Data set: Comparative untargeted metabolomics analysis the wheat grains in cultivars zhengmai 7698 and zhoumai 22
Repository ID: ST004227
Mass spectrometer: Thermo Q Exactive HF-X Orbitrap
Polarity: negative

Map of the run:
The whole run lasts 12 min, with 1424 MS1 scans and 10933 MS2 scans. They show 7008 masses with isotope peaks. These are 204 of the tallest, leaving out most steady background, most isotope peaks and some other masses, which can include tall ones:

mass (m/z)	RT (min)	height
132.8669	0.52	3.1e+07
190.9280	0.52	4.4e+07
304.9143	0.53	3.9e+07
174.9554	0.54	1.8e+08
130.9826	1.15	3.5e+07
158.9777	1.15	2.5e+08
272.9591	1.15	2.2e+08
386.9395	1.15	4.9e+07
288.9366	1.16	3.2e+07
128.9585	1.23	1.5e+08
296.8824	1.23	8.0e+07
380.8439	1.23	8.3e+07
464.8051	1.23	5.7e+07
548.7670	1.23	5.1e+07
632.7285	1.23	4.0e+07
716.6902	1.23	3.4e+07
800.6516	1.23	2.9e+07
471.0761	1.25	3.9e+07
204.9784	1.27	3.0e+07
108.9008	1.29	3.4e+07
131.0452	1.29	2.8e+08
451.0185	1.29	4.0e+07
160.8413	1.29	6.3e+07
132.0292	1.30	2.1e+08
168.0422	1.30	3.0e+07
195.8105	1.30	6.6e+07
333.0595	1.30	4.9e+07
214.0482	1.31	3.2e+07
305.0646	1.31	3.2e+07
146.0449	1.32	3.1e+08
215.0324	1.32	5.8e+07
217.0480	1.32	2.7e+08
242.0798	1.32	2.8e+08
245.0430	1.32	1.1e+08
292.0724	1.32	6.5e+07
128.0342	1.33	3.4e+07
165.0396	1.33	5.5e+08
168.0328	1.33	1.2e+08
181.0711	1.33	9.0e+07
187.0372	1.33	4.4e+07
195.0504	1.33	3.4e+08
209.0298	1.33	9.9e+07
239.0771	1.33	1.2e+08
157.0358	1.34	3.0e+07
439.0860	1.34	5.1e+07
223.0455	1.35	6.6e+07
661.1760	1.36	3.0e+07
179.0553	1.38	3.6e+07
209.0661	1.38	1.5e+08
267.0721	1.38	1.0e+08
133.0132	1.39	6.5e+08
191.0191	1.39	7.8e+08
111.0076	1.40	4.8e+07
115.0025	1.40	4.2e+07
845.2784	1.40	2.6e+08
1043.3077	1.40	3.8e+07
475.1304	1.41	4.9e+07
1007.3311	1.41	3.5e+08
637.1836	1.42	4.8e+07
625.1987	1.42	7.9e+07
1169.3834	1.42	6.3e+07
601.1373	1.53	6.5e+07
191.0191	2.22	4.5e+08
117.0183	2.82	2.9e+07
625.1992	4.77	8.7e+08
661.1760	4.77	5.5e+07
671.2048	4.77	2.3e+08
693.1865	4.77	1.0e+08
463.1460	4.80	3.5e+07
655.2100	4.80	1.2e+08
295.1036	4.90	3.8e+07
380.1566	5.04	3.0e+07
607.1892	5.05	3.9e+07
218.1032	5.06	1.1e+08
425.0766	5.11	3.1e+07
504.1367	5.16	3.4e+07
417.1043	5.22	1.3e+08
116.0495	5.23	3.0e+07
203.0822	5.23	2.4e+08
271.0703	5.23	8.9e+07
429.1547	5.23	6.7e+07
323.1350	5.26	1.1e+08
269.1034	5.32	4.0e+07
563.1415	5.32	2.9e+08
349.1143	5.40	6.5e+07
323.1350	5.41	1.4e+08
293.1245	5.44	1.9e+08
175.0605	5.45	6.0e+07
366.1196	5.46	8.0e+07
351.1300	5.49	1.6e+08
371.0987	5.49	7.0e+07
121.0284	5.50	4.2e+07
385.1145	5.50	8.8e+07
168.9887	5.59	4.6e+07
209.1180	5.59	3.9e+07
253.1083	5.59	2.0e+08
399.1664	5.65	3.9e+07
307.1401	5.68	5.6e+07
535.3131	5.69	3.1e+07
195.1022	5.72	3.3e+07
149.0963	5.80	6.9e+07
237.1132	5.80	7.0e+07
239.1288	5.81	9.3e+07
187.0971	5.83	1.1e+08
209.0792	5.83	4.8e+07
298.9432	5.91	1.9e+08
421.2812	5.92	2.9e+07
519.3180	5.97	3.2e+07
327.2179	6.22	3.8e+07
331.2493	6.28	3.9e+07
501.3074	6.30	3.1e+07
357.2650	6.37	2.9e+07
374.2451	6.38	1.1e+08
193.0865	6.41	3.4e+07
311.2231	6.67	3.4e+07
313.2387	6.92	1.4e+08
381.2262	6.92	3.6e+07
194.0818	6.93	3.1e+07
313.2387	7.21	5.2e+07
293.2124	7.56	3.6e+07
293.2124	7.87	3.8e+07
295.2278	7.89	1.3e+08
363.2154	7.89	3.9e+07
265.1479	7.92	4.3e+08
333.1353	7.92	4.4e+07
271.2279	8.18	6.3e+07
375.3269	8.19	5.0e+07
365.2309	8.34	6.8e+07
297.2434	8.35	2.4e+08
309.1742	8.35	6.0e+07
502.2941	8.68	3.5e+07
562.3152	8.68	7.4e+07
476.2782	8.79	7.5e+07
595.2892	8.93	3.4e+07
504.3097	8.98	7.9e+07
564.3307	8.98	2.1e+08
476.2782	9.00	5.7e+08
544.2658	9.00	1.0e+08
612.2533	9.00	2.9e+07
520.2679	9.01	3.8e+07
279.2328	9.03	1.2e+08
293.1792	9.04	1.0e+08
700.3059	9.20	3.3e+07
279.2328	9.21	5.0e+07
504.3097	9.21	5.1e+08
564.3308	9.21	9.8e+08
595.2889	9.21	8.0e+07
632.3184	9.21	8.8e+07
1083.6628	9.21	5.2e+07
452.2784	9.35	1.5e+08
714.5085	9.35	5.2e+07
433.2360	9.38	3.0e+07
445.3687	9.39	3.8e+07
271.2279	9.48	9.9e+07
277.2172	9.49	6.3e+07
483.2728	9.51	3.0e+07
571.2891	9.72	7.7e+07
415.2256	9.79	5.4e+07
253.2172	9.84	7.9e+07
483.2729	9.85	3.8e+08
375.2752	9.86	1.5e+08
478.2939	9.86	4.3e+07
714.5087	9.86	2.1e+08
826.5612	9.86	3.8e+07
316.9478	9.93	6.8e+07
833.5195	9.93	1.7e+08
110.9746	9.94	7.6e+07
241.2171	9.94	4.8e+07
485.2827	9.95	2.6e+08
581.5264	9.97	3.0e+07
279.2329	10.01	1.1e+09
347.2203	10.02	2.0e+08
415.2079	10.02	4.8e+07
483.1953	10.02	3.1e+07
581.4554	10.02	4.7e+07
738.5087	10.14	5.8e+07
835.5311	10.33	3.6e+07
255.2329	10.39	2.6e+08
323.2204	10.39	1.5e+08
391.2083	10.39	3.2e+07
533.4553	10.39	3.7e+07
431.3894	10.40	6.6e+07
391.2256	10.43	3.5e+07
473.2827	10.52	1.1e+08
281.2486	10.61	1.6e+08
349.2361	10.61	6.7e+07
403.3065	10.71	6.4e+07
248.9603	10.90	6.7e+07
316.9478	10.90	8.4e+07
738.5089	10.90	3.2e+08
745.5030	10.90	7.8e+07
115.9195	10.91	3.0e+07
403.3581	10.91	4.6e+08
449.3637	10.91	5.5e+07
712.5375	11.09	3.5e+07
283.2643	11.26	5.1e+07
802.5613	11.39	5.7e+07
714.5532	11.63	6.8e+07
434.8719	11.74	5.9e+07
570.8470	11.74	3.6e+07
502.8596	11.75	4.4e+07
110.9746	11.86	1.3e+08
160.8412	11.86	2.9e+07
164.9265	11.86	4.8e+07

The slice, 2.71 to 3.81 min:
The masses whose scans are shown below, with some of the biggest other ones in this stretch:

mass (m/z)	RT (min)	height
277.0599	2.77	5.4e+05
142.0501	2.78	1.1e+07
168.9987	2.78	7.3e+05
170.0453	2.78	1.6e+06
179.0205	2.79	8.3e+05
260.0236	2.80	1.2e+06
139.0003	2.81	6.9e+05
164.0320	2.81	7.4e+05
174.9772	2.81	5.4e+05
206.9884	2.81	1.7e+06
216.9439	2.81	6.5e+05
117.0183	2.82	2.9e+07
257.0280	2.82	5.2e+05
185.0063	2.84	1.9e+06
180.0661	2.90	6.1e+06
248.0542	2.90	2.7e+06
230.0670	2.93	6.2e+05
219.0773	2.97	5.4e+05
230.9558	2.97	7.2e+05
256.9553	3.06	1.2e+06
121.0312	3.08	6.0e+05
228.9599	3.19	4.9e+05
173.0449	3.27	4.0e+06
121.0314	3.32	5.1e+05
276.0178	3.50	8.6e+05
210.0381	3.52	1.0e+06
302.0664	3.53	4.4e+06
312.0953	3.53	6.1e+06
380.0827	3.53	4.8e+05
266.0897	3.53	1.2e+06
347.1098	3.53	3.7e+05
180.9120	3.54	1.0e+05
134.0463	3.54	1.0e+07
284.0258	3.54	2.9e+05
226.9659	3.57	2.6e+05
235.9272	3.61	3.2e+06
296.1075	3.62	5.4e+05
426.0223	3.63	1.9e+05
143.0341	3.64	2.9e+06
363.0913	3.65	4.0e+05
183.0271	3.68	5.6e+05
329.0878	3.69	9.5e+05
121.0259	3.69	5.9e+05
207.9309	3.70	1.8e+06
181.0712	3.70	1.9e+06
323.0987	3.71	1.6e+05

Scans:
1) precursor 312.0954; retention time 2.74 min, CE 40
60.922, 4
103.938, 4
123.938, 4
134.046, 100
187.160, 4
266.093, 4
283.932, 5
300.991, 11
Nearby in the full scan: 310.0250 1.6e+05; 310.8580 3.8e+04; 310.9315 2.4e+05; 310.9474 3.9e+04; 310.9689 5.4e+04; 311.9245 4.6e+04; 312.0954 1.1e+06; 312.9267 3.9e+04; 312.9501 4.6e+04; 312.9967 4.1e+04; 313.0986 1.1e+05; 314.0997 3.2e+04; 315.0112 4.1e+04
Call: Tentative composition C11H14N5O6-.
Peak assignments:
- m/z 134.046 C5H4N5-

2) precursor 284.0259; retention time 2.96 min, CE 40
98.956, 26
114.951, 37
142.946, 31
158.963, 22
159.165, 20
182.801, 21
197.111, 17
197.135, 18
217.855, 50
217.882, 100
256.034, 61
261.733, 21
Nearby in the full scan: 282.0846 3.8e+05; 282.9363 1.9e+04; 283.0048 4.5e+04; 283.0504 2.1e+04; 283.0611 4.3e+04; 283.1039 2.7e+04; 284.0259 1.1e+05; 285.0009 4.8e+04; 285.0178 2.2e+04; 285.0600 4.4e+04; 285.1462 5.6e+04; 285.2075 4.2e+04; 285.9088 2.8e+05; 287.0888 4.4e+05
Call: Reads as inorganic or metal-containing ion.

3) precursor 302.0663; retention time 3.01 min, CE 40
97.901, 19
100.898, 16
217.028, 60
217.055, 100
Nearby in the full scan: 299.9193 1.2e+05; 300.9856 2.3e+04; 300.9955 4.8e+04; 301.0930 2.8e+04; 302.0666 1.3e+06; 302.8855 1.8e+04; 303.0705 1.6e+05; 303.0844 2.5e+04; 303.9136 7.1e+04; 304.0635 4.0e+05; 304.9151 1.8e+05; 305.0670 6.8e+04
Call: This mass peaks at the same time as that of scan 1, and the two masses fit one molecule, C10H13N5O4, as [M+HCOO]- there and [M+Cl]- here. So this ion is probably C10H13ClN5O4-.

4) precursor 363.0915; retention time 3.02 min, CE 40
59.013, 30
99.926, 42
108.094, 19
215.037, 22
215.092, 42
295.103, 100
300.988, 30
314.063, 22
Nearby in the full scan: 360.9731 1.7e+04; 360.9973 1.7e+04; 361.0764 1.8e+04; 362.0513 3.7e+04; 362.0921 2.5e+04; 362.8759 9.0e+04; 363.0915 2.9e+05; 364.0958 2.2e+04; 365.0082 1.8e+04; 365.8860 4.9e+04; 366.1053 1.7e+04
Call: Tentative composition C12H20NaO11-. This ion alone may not settle the call.
Peak assignments:
- m/z 59.013 C2H3O2-
- m/z 215.092 C10H15O5-
- m/z 295.103 C11H19O9-

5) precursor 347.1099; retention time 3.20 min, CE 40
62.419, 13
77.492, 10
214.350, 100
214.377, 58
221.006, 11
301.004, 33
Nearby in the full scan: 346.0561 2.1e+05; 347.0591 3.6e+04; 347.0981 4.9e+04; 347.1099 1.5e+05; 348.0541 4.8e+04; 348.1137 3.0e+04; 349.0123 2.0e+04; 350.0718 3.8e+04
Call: Tentative composition C13H19N2O9-. This ion alone may not settle the call. Much of the strong signal is not assigned to this ion.

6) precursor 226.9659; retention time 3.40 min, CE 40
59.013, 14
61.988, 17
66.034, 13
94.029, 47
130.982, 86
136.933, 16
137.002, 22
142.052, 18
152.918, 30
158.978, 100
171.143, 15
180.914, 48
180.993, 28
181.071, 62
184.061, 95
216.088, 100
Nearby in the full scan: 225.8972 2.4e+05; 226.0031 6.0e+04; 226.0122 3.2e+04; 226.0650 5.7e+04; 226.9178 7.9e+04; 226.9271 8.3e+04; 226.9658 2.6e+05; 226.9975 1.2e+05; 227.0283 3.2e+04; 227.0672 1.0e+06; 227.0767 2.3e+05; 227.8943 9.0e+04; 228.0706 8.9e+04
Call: No formula scored well. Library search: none. The spectrum may be mixed.

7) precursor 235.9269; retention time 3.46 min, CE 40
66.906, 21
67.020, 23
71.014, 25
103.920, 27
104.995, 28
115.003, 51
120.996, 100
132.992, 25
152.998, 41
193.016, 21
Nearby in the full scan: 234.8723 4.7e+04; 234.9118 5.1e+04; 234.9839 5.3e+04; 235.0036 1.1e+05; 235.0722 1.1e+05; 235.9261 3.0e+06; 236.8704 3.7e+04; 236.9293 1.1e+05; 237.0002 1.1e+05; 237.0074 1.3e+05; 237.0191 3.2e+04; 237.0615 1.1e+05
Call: Reads as inorganic or metal-containing ion. A better scan would help confirm this.

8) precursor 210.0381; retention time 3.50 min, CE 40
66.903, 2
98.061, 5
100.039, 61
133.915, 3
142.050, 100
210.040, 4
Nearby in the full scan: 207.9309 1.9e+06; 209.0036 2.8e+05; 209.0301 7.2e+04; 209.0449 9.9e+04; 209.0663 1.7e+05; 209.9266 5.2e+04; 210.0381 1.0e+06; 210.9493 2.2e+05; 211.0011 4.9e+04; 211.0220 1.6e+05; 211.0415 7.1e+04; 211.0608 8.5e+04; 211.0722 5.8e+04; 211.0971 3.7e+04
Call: No formula scored well. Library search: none.

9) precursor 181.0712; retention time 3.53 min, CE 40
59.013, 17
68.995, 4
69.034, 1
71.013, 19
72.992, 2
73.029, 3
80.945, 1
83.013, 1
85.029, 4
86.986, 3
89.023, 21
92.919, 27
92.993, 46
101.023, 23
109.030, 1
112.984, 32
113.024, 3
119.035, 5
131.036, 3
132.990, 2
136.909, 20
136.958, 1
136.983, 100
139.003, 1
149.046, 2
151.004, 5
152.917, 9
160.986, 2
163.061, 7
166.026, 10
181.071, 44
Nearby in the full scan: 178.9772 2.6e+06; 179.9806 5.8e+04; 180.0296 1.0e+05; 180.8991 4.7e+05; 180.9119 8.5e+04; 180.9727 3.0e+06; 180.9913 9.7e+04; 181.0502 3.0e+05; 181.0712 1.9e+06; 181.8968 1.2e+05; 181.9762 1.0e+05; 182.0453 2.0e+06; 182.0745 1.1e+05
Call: The ion is C6H13O6-. A better scan would help confirm this. Much of the strong signal is not assigned to this ion. The spectrum may be mixed.

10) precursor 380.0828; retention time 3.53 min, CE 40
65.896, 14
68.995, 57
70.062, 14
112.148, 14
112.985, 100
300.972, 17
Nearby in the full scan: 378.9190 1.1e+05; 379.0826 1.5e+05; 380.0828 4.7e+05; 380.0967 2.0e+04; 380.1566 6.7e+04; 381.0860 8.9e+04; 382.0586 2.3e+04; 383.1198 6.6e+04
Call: This mass peaks at the same time as that of scan 1, and the two masses fit one molecule, C10H13N5O4, as [M+HCOO]- there and [M+HCOO+HCOONa]- here. Going by this scan only: Tentatively Adenosine, Nc1ncnc2c1ncn2C1OC(CO)C(O)C1O or a related isomer (C10H13N5O4, [M+CF3COO]-). This ion alone may not settle the call.
Peak assignments:
- m/z 68.995 CF3-
- m/z 112.985 C2F3O2-

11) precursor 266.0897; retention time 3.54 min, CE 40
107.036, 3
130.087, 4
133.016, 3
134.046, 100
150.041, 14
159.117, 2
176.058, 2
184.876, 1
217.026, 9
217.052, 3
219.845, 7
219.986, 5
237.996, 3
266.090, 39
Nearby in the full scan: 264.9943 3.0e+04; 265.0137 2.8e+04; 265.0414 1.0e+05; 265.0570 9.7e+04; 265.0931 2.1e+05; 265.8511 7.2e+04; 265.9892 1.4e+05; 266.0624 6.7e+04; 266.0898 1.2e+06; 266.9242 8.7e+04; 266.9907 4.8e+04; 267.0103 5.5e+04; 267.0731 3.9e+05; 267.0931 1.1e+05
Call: Appears at about the same time as scan 10, and together they fit one molecule, C10H13N5O4, as [M+CF3COO]- there and [M-H]- here. Likely Adenosine, Nc1ncnc2c1ncn2C1OC(CO)C(O)C1O or a close isomer (C10H13N5O4, [M-H]-). Class: Purine nucleosides.
Candidates for C10H13N5O4 [M-H]-, with the chance of each:
- Adenosine, Nc1ncnc2c1ncn2C1OC(CO)C(O)C1O: 25%
- Nc1nncc2c1ncn2C1OC(CO)C(O)C1O: 3%
- none of these: 72%
Peak assignments:
- m/z 134.046 C5H4N5-
- m/z 150.041 C5H4N5O-
- m/z 266.090 C10H12N5O4- precursor

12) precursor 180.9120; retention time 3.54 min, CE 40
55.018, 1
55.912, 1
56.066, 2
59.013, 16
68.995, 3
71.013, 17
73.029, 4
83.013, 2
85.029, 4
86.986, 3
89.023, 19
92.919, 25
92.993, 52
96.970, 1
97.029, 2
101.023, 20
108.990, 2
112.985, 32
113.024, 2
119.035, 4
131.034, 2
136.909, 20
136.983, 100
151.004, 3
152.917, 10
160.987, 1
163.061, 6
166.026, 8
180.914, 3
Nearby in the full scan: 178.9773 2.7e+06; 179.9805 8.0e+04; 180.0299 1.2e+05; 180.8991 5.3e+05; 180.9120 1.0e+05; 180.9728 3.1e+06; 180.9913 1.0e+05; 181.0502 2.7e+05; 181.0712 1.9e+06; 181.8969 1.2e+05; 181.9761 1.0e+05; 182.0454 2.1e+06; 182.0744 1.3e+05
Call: No formula scored well. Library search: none. The spectrum may be mixed.

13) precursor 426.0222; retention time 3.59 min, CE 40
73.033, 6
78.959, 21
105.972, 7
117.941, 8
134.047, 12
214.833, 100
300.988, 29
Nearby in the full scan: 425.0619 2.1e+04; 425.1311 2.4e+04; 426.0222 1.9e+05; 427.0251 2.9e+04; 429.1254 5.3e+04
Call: Tentative composition C10H14N5O10P2-. Much of the strong signal is not assigned to this ion.

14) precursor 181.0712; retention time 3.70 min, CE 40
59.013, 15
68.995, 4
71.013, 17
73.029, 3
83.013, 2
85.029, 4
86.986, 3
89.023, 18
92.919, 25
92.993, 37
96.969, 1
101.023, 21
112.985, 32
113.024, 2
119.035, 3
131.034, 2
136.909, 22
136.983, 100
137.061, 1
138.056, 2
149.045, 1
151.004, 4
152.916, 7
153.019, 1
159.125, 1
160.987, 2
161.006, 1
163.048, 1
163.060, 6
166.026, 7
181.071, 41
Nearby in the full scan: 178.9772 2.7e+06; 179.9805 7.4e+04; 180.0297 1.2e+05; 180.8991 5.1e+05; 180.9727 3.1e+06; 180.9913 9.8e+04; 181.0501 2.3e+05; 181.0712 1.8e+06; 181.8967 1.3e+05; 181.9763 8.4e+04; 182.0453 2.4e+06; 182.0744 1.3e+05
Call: The ion is C6H13O6-. A better scan would help confirm this. Much of the strong signal is not assigned to this ion. The spectrum may be mixed.

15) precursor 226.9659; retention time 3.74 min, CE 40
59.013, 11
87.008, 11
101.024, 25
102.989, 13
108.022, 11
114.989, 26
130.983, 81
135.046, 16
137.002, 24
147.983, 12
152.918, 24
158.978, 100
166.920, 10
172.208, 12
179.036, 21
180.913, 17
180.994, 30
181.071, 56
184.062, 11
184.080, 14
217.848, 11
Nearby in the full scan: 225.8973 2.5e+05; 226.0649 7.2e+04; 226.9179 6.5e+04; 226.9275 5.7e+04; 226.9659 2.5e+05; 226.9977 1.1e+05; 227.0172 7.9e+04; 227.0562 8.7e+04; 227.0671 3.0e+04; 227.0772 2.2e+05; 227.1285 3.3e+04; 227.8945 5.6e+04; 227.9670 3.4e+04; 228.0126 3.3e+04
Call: Reads as inorganic or metal-containing ion. The spectrum may be mixed.

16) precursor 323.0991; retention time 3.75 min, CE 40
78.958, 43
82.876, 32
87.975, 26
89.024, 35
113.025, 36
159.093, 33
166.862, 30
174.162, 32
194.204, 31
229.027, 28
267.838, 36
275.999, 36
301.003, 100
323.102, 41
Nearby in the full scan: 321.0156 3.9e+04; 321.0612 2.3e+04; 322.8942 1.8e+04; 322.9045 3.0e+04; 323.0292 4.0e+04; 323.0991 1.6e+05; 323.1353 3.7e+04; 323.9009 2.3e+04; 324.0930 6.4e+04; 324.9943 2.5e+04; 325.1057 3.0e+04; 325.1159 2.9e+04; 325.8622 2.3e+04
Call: The ion is C12H19O10-. A better scan would help confirm this. Much of the strong signal is not assigned to this ion.

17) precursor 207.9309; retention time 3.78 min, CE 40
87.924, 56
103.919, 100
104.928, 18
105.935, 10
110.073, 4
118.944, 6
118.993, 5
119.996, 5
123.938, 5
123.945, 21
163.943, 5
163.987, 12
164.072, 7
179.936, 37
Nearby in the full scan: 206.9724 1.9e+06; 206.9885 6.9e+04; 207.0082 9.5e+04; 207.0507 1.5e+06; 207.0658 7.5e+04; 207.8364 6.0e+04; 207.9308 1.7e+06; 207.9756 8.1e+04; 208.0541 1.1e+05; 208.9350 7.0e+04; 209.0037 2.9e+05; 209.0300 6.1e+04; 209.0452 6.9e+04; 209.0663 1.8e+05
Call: Reads as inorganic or metal-containing ion.

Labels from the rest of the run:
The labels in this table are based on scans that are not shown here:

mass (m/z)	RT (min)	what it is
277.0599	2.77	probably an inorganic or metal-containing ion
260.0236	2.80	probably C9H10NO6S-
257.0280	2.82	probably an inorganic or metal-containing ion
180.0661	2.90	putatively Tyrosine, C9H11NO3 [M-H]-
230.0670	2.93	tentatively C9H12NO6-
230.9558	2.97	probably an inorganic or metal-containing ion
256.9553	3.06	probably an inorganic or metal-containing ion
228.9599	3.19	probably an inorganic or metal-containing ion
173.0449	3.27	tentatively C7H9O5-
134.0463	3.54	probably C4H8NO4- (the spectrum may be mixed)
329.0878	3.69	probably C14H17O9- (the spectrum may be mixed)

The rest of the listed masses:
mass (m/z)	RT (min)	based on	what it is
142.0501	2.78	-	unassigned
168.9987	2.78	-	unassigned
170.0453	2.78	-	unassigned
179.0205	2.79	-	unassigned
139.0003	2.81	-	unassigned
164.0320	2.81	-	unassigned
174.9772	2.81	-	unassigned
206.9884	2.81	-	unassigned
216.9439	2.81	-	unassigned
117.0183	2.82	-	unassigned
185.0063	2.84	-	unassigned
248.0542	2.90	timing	probably [M-H+HCOONa]- of the molecule that gives 180.0661 (putatively Tyrosine)
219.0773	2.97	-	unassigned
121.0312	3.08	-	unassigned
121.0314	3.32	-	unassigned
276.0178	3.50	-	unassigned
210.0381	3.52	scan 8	unassigned
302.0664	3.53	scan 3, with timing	probably [M+Cl]- of the molecule that gives 266.0897 (likely Adenosine or an isomer)
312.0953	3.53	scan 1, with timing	probably [M+HCOO]- of the molecule that gives 266.0897 (likely Adenosine or an isomer)
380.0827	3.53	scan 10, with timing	probably [M+CF3COO]- of the molecule that gives 266.0897 (likely Adenosine or an isomer)
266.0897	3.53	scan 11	likely Adenosine or an isomer, C10H13N5O4 [M-H]-
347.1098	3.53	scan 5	tentatively C13H19N2O9- (the spectrum may be mixed)
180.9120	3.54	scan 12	unassigned
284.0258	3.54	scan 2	probably an inorganic or metal-containing ion
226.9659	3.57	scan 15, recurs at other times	probably an inorganic or metal-containing ion (perhaps background, or a peak's tail)
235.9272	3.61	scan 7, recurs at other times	probably an inorganic or metal-containing ion (perhaps background, or a peak's tail)
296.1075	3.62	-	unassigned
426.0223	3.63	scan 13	tentatively C10H14N5O10P2- (the spectrum may be mixed)
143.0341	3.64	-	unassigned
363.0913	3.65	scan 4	tentatively C12H20NaO11-
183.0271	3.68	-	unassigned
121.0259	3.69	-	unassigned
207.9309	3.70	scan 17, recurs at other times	probably an inorganic or metal-containing ion (perhaps background, or a peak's tail)
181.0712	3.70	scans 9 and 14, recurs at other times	probably C6H13O6- (the spectrum may be mixed) (perhaps background, or a peak's tail)
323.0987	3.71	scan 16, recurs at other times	probably C12H19O10- (the spectrum may be mixed) (perhaps background, or a peak's tail)

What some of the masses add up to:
- At 2.90 min, 2 masses probably come from one molecule, putatively Tyrosine (C9H11NO3): 180.0661 [M-H]- and 248.0542 [M-H+HCOONa]-.
- At 3.53 min, 4 masses probably come from one molecule, likely Adenosine or an isomer (C10H13N5O4): 266.0897 [M-H]-, 312.0953 [M+HCOO]-, 302.0664 [M+Cl]- and 380.0827 [M+CF3COO]-.